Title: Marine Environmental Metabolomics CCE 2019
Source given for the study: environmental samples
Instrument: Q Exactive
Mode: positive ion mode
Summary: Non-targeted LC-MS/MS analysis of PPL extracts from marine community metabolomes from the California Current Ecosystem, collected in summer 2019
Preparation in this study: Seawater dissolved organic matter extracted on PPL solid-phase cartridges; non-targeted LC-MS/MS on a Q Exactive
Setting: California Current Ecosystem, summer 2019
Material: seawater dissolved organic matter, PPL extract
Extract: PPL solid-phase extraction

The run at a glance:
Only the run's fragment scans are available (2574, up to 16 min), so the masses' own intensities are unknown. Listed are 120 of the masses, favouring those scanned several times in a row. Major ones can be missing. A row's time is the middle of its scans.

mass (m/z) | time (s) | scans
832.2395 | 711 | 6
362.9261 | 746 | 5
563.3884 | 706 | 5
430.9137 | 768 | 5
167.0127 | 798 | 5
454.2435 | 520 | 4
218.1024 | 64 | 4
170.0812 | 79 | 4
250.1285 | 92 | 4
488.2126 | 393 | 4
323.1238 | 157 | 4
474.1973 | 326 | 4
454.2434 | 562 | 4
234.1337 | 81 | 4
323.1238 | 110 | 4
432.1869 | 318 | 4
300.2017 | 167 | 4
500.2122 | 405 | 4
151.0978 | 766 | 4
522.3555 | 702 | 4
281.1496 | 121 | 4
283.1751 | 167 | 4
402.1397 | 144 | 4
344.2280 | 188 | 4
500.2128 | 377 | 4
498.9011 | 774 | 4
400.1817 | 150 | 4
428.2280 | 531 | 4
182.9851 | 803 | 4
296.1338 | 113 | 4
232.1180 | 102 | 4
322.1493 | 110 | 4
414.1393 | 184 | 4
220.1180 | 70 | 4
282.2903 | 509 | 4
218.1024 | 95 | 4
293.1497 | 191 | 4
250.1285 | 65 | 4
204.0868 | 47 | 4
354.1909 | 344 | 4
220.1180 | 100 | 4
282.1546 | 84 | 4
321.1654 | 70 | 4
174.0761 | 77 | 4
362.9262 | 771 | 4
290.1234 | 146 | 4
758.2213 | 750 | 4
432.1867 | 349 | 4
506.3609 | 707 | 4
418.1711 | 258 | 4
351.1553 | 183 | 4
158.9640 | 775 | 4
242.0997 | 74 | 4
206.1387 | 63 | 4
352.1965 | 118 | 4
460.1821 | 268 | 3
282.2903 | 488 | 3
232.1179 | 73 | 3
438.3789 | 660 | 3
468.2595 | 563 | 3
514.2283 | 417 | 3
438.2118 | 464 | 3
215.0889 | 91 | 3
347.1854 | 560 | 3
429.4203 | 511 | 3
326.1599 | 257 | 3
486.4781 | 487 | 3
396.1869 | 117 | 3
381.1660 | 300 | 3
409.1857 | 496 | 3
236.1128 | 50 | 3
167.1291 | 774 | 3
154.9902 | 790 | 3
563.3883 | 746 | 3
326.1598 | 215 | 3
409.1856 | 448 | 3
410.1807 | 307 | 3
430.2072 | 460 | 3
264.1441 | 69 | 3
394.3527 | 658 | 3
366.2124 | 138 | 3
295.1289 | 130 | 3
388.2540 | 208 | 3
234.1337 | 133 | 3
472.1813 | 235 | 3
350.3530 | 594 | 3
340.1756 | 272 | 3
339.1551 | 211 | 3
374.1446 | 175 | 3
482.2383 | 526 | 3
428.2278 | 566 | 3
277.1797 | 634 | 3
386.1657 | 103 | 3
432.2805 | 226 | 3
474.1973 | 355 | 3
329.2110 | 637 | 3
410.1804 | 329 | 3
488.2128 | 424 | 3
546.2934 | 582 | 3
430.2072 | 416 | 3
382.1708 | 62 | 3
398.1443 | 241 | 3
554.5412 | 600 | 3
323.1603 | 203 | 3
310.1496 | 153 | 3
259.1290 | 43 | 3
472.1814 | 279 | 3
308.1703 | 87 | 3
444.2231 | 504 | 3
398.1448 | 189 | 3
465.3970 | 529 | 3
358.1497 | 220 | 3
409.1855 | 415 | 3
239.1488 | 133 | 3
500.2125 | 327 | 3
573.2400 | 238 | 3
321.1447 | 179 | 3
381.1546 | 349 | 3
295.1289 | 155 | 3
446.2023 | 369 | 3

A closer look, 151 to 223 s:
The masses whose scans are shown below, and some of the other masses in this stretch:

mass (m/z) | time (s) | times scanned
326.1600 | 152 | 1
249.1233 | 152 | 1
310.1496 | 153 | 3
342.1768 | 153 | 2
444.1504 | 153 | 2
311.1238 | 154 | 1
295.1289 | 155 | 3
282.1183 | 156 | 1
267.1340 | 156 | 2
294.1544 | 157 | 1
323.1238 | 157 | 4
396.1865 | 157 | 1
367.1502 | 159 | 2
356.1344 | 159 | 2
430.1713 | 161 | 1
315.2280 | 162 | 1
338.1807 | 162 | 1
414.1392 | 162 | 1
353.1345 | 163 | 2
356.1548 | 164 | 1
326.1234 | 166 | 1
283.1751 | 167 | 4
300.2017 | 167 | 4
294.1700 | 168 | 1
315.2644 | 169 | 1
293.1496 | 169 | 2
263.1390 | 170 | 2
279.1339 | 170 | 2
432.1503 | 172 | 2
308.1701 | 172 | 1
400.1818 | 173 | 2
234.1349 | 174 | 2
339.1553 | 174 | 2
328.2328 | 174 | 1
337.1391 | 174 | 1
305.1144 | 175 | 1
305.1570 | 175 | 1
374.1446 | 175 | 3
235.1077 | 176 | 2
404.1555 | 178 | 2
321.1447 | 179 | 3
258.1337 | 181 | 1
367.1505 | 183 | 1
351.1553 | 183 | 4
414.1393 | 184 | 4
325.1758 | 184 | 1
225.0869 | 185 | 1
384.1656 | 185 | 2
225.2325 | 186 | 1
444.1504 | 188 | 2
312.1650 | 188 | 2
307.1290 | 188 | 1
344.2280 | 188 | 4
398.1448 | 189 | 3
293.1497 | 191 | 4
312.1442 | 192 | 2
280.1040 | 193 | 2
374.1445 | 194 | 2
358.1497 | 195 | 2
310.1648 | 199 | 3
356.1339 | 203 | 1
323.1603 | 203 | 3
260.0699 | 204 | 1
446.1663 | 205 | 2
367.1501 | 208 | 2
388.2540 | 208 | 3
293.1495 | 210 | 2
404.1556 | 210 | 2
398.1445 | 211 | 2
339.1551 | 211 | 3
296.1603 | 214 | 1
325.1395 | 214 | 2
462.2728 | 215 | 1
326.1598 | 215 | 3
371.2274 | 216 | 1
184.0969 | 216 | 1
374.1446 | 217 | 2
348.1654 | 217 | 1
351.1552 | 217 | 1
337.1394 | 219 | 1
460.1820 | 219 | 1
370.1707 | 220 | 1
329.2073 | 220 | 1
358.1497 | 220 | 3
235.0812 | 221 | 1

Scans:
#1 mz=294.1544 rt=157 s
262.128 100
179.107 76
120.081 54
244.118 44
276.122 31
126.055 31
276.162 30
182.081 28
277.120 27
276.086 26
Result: C12H24NO7+; most likely C12H23NO7 as [M+H]+. No structure assigned. A better scan would help confirm this. (p = 0.84).
Annotated peaks:
  182.081 = C9H12NO3+
  179.107 = C11H15O2+
  126.055 = C6H8NO2+
  120.081 = C8H10N+

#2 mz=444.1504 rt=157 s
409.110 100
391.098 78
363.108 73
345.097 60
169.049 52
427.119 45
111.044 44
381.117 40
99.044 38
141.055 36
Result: Composition C19H26NO11+; not identified further. (p = 1.00).
Annotated peaks:
  363.108 = C18H19O8+
  345.097 = C18H17O7+
  169.049 = C8H9O4+
  141.055 = C7H9O3+
  111.044 = C6H7O2+
  99.044 = C5H7O2+

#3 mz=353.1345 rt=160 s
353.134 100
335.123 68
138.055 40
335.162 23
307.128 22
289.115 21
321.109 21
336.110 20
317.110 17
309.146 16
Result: Composition C16H21N2O7+; not identified further. (p = 0.99).
Annotated peaks:
  353.134 = C16H21N2O7+ precursor
  336.110 = C16H18NO7+ (NH3 lost)
  321.109 = C15H17N2O6+ (CH4O lost)
  309.146 = C15H21N2O5+ (CO2 lost)
  289.115 = C12H19NO7+•
  138.055 = C7H8NO2+

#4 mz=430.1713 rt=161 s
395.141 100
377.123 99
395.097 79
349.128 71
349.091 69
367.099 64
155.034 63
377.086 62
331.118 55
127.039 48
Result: Composition C19H28NO10+; not identified further. (p = 1.00).
Annotated peaks:
  377.123 = C19H21O8+ (2 H2O + NH3 lost)
  349.128 = C18H21O7+
  331.118 = C18H19O6+
  155.034 = C7H7O4+
  127.039 = C6H7O3+

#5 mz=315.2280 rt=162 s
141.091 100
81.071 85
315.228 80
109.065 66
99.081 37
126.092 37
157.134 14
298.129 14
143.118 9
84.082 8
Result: Composition C16H31N2O4+; not identified further. (p = 0.95).
Annotated peaks:
  315.228 = C16H31N2O4+ precursor
  157.134 = C8H17N2O+
  143.118 = C7H15N2O+
  141.091 = C8H13O2+
  126.092 = C7H12NO+
  109.065 = C7H9O+
  99.081 = C6H11O+
  84.082 = C5H10N+
  81.071 = C6H9+

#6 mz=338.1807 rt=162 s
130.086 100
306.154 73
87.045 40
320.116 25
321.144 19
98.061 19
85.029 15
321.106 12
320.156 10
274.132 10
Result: Ion formula probably C14H28NO8+. The call may need more than this one scan. (p = 0.61).
Annotated peaks:
  130.086 = C6H12NO2+
  98.061 = C5H8NO+
  87.045 = C4H7O2+
  85.029 = C4H5O2+

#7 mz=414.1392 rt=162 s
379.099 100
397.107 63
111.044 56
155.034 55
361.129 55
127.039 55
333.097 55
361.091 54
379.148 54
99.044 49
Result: C18H24NO10+; most likely C18H20O10 as [M+NH4]+. No structure assigned. (p = 0.95).
Annotated peaks:
  333.097 = C17H17O7+
  155.034 = C7H7O4+
  127.039 = C6H7O3+
  111.044 = C6H7O2+
  99.044 = C5H7O2+

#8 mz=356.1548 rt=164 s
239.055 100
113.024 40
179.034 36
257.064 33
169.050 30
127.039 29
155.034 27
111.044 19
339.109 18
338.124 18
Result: Probably not a sample metabolite as such: calcium adduct ion, CaC13H32O6S+. (p = 0.72)

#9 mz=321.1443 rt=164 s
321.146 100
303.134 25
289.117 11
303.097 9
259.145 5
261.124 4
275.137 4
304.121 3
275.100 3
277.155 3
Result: C16H21N2O5+; most likely C16H20N2O5 as [M+H]+. No structure assigned. (p = 0.81).
Annotated peaks:
  321.146 = C16H21N2O5+ precursor
  303.134 = C16H19N2O4+ (H2O lost)
  277.155 = C15H21N2O3+ (CO2 lost)
  261.124 = C14H17N2O3+ (C2H4O2 lost)
  259.145 = C15H19N2O2+ (CH2O3 lost)

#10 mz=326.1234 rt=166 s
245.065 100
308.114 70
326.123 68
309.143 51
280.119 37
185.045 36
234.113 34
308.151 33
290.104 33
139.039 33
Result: C15H20NO7+; most likely C15H19NO7 as [M+H]+. No structure assigned. (p = 0.94).
Structure candidates for C15H19NO7 [M+H]+, most likely first:
  O=C(O)CCCC(NC(Cc1ccc(O)cc1)C(=O)O)C(=O)O 0.16
  not listed 0.84
Annotated peaks:
  326.123 = C15H20NO7+ precursor
  308.114 = C15H18NO6+ (H2O lost)
  290.104 = C15H16NO5+ (2 H2O lost)
  280.119 = C14H18NO5+ (CH2O2 lost)
  234.113 = C13H16NO3+ (C2H4O4 lost)
  185.045 = C8H9O5+
  139.039 = C7H7O3+

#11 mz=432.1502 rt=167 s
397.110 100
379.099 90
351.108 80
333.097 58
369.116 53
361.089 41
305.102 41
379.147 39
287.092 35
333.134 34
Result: Composition C18H26NO11+; not identified further. (p = 0.95).
Annotated peaks:
  379.147 = C15H25NO10+•
  351.108 = C17H19O8+
  333.097 = C17H17O7+
  305.102 = C16H17O6+
  287.092 = C16H15O5+

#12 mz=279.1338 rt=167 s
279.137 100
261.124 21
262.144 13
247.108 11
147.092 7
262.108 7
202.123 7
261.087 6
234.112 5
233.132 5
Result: Losses from the precursor: NH3 to 262.108, H2O to 261.124, CH4O to 247.108, C5H8O4 to 147.092. Small ions: 147.092 C9H11N2+.

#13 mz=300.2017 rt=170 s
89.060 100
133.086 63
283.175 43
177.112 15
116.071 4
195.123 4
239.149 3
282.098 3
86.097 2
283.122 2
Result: [M+NH4]+ of C12H26O7: Hexaethylene glycol, OCCOCCOCCOCCOCCOCCO. (p = 0.95).
Structure candidates for C12H26O7 [M+NH4]+, most likely first:
  Hexaethylene glycol, OCCOCCOCCOCCOCCOCCO 0.95
  not listed 0.05
Annotated peaks:
  283.175 = C12H27O7+ (NH3 lost)
  133.086 = C6H13O3+ (piece *CCOCCOCCO)
  89.060 = C4H9O2+ (piece *CCOCCO)

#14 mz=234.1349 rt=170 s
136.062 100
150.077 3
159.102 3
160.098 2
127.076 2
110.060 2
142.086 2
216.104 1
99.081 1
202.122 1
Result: Ion formula probably C11H16N5O+. (p = 0.55).
Annotated peaks:
  136.062 = C5H6N5+ (C6H10O lost)

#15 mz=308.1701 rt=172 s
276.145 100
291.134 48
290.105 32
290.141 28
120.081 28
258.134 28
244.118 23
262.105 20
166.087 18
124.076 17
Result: Losses from the precursor: CH4O to 276.145. Small ions: 124.076 C7H10NO+, 120.081 C8H10N+. Possible markers: 120.081 (phenylalanine immonium).

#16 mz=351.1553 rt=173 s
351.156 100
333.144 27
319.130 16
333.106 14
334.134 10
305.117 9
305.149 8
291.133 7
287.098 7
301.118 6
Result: Ion formula probably C17H23N2O6+.

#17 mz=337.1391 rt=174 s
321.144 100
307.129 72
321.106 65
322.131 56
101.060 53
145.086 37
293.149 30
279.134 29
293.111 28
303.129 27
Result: Composition C16H21N2O6+; not identified further. A better scan would help confirm this. (p = 0.92).
Annotated peaks:
  307.129 = C15H19N2O5+ (CH2O lost)
  279.134 = C14H19N2O4+ (C2H2O2 lost)
  145.086 = C7H13O3+
  101.060 = C5H9O2+

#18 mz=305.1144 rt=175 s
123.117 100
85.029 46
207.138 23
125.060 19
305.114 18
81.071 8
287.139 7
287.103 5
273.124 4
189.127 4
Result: Ion formula probably C15H17N2O5+. Possibly formed in the source.

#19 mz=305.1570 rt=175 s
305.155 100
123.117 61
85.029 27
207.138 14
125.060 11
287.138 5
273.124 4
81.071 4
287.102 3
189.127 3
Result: Formula candidates: C18H25O2S+, score 0.80; C12H26NaO7+, score 0.14. Under C18H25O2S+: fragment formulas: 207.138 C13H19O2+, 189.127 C13H17O+, 125.060 C7H9O2+, 123.117 C9H15+, 85.029 C4H5O2+, 81.071 C6H9+.

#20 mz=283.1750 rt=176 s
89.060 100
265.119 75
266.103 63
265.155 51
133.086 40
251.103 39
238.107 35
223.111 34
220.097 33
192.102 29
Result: Comes out with scan 13, and together they fit one molecule, C12H26O7, as [M+NH4]+ there and [M+H]+ here. From this scan alone: Small ions: 133.086 C6H13O3+, 89.060 C4H9O2+. Possible markers: 133.086 (polyethylene glycol unit), 89.060 (polyethylene glycol unit).

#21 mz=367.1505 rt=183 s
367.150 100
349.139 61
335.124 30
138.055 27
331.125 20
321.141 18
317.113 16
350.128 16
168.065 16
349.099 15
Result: Ion formula probably C17H23N2O7+.

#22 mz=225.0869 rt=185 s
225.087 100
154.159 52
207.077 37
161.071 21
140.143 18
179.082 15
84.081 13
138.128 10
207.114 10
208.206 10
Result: Ion formula probably C10H13N2O4+.

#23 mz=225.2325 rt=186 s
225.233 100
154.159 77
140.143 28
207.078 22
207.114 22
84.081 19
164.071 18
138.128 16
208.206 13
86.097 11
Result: C14H29N2+; most likely C14H28N2 as [M+H]+. No structure assigned. (p = 0.76).
Annotated peaks:
  225.233 = C14H29N2+ precursor
  208.206 = C14H26N+ (NH3 lost)
  154.159 = C10H20N+ (C4H9N lost)
  140.143 = C9H18N+ (C5H11N lost)
  138.128 = C9H16N+ (C5H13N lost)
  86.097 = C5H12N+
  84.081 = C5H10N+

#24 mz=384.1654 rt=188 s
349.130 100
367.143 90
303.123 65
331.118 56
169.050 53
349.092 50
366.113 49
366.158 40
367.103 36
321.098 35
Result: Losses from the precursor: H2O + NH3 to 349.130.

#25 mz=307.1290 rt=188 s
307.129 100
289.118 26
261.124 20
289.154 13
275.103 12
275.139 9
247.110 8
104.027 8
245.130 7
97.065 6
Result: Ion formula probably C15H19N2O5+. (p = 0.85).
Annotated peaks:
  307.129 = C15H19N2O5+ precursor
  275.103 = C14H15N2O4+ (CH4O lost)
  261.124 = C14H17N2O3+ (CH2O2 lost)
  245.130 = C14H17N2O2+ (CH2O3 lost)
  104.027 = C7H4O+•
  97.065 = C6H9O+

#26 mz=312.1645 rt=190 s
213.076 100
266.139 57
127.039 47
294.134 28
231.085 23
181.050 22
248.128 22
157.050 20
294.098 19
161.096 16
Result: Ion formula probably C12H26NO8+. (p = 0.64).
Annotated peaks:
  213.076 = C10H13O5+
  181.050 = C9H9O4+
  161.096 = C11H13O+
  157.050 = C7H9O4+
  127.039 = C6H7O3+

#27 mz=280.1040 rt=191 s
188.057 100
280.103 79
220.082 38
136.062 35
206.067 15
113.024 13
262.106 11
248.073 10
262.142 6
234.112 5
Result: Small ions: 136.062 C5H6N5+, 113.024 C5H5O3+. Possible markers: 136.062 (protonated adenine).

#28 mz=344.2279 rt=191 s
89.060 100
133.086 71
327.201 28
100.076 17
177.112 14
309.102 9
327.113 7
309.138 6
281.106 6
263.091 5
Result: Likely heptaethylene glycol, OCCOCCOCCOCCOCCOCCOCCO or a close isomer (C14H30O8, [M+NH4]+). (p = 0.90).
Structure candidates for C14H30O8 [M+NH4]+, most likely first:
  heptaethylene glycol, OCCOCCOCCOCCOCCOCCOCCO 0.15
  not listed 0.85
Annotated peaks:
  177.112 = C8H17O4+
  133.086 = C6H13O3+
  89.060 = C4H9O2+

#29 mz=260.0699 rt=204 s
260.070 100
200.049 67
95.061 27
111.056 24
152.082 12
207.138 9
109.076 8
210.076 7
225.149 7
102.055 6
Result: C9H14N3O4S+; most likely C9H13N3O4S as [M+H]+. No structure assigned. (p = 0.92). Class: Carboxylic acids and derivatives.
Annotated peaks:
  260.070 = C9H14N3O4S+ precursor
  200.049 = C7H10N3O2S+ (C2H4O2 lost)
  152.082 = C7H10N3O+
  111.056 = C5H7N2O+
  109.076 = C6H9N2+
  102.055 = C4H8NO2+
  95.061 = C5H7N2+

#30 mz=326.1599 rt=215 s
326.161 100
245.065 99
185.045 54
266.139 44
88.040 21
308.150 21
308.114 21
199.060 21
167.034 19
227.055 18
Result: C16H24NO6+; most likely C16H23NO6 as [M+H]+. No structure assigned. (p = 0.86).
Annotated peaks:
  326.161 = C16H24NO6+ precursor
  308.150 = C16H22NO5+ (H2O lost)
  266.139 = C14H20NO4+ (C2H4O2 lost)
  199.060 = C9H11O5+
  185.045 = C8H9O5+
  167.034 = C8H7O4+
  88.040 = C3H6NO2+

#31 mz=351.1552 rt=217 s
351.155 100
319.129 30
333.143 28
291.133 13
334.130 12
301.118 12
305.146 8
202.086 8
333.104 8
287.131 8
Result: Ion formula probably C17H23N2O6+. A better scan would help confirm this.

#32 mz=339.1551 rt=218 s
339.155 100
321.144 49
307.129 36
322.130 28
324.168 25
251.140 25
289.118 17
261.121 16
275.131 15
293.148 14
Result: Composition C16H23N2O6+; not identified further. A better scan would help confirm this. (p = 0.92).
Structure candidates for C16H22N2O6 [M+H]+, most likely first:
  Pyriferine b, C=C1CCC(OC)C(=O)C1=C(O)C1(C)NC(=O)CCC(N)C(=O)O1 0.11
  not listed 0.89
Annotated peaks:
  339.155 = C16H23N2O6+ precursor
  322.130 = C16H20NO6+ (NH3 lost)
  307.129 = C15H19N2O5+ (CH4O lost)
  251.140 = C13H19N2O3+ (C3H4O3 lost)

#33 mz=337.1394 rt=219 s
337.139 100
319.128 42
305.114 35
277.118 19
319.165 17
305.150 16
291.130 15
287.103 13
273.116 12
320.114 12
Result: Composition C16H21N2O6+; not identified further.

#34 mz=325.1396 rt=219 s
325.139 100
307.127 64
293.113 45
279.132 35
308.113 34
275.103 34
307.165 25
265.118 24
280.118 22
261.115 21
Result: Composition C15H21N2O6+; not identified further. A better scan would help confirm this. (p = 0.98).
Annotated peaks:
  325.139 = C15H21N2O6+ precursor
  308.113 = C15H18NO6+ (NH3 lost)
  293.113 = C14H17N2O5+ (CH4O lost)
  280.118 = C14H18NO5+ (CH3NO lost)
  275.103 = C14H15N2O4+

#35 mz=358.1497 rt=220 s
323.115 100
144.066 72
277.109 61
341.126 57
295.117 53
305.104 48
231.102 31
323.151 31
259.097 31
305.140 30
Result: Composition C16H24NO8+; not identified further. (p = 1.00).
Annotated peaks:
  305.104 = C16H17O6+ (2 H2O + NH3 lost)
  295.117 = C15H19O6+ (CH5NO2 lost)
  277.109 = C15H17O5+
  259.097 = C15H15O4+
  231.102 = C14H15O3+

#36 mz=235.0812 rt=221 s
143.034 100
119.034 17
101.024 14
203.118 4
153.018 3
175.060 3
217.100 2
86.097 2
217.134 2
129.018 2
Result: C9H15O7+; most likely C9H14O7 as [M+H]+. No structure assigned. (p = 0.99).
Annotated peaks:
  143.034 = C6H7O4+ (C3H8O3 lost)
  119.034 = C4H7O4+
  101.024 = C4H5O3+

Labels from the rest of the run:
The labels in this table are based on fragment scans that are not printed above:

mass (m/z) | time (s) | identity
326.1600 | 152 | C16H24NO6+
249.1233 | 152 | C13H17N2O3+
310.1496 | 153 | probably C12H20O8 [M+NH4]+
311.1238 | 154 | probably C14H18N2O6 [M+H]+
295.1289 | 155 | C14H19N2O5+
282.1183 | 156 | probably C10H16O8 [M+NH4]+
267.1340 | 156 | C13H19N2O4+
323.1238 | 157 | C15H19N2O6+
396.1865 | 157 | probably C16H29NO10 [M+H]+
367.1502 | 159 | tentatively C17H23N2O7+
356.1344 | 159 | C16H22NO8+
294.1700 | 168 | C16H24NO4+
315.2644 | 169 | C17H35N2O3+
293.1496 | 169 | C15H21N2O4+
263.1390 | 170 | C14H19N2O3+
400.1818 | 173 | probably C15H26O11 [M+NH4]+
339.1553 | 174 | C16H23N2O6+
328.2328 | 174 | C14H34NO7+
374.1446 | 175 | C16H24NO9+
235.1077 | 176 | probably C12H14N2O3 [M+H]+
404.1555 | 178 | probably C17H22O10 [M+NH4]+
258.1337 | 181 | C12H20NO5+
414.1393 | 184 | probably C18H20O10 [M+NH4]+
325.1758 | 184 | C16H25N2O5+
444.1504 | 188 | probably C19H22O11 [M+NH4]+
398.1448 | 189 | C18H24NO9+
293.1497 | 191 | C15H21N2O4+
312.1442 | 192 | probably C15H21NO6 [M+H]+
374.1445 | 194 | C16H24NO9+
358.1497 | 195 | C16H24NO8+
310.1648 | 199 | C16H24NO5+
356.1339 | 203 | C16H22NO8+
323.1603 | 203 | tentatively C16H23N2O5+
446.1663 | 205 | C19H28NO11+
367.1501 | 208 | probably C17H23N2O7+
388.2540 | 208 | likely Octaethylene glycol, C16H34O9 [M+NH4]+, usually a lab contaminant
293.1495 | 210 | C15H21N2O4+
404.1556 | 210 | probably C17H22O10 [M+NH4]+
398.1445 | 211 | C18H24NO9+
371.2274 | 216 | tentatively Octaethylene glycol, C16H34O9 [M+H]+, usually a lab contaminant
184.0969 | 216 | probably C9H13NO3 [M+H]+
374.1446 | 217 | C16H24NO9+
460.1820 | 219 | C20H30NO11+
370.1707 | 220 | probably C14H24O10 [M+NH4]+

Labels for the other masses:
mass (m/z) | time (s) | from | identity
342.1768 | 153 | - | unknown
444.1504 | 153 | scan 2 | C19H26NO11+
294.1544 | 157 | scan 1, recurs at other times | probably C12H23NO7 [M+H]+ (perhaps background, or a peak's tail)
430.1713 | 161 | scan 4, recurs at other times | C19H28NO10+ (perhaps background, or a peak's tail)
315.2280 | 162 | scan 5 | C16H31N2O4+
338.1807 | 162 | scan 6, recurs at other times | tentatively C14H28NO8+ (perhaps background, or a peak's tail)
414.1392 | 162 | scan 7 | probably C18H20O10 [M+NH4]+
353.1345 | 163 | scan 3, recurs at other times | C16H21N2O7+ (perhaps background, or a peak's tail)
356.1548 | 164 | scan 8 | probably a calcium adduct ion
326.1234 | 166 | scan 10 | probably C15H19NO7 [M+H]+
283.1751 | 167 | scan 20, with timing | probably [M+H]+ of the molecule that gives 300.2017 (Hexaethylene glycol), usually a lab contaminant
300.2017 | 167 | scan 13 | Hexaethylene glycol, C12H26O7 [M+NH4]+, usually a lab contaminant
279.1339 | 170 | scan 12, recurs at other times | unknown (perhaps background, or a peak's tail)
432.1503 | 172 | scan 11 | C18H26NO11+
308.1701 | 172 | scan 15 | unknown
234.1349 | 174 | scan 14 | tentatively C11H16N5O+
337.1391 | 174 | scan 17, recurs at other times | probably C16H21N2O6+ (perhaps background, or a peak's tail)
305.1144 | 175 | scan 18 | tentatively C15H17N2O5+
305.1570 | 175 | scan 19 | unknown
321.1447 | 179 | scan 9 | probably C16H20N2O5 [M+H]+
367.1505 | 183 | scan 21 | tentatively C17H23N2O7+
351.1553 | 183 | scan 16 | tentatively C17H23N2O6+
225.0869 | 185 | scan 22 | tentatively C10H13N2O4+
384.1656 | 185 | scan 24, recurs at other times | unknown (perhaps background, or a peak's tail)
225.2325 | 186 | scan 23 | probably C14H28N2 [M+H]+
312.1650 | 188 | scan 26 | tentatively C12H26NO8+
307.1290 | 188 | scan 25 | tentatively C15H19N2O5+
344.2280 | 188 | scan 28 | likely heptaethylene glycol or an isomer, C14H30O8 [M+NH4]+, usually a lab contaminant
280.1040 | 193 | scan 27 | unknown
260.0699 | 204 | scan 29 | probably C9H13N3O4S [M+H]+
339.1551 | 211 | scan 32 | probably C16H23N2O6+
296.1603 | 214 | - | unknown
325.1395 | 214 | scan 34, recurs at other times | probably C15H21N2O6+ (perhaps background, or a peak's tail)
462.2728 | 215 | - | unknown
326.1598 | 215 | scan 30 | probably C16H23NO6 [M+H]+
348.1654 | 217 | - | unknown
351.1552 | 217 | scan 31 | tentatively C17H23N2O6+
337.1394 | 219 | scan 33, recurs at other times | probably C16H21N2O6+ (perhaps background, or a peak's tail)
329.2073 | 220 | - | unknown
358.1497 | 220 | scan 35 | C16H24NO8+
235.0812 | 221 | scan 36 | probably C9H14O7 [M+H]+

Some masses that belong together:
- At 167 s, 2 masses probably come from one molecule, Hexaethylene glycol (C12H26O7), usually a lab contaminant: 300.2017 [M+NH4]+ and 283.1751 [M+H]+.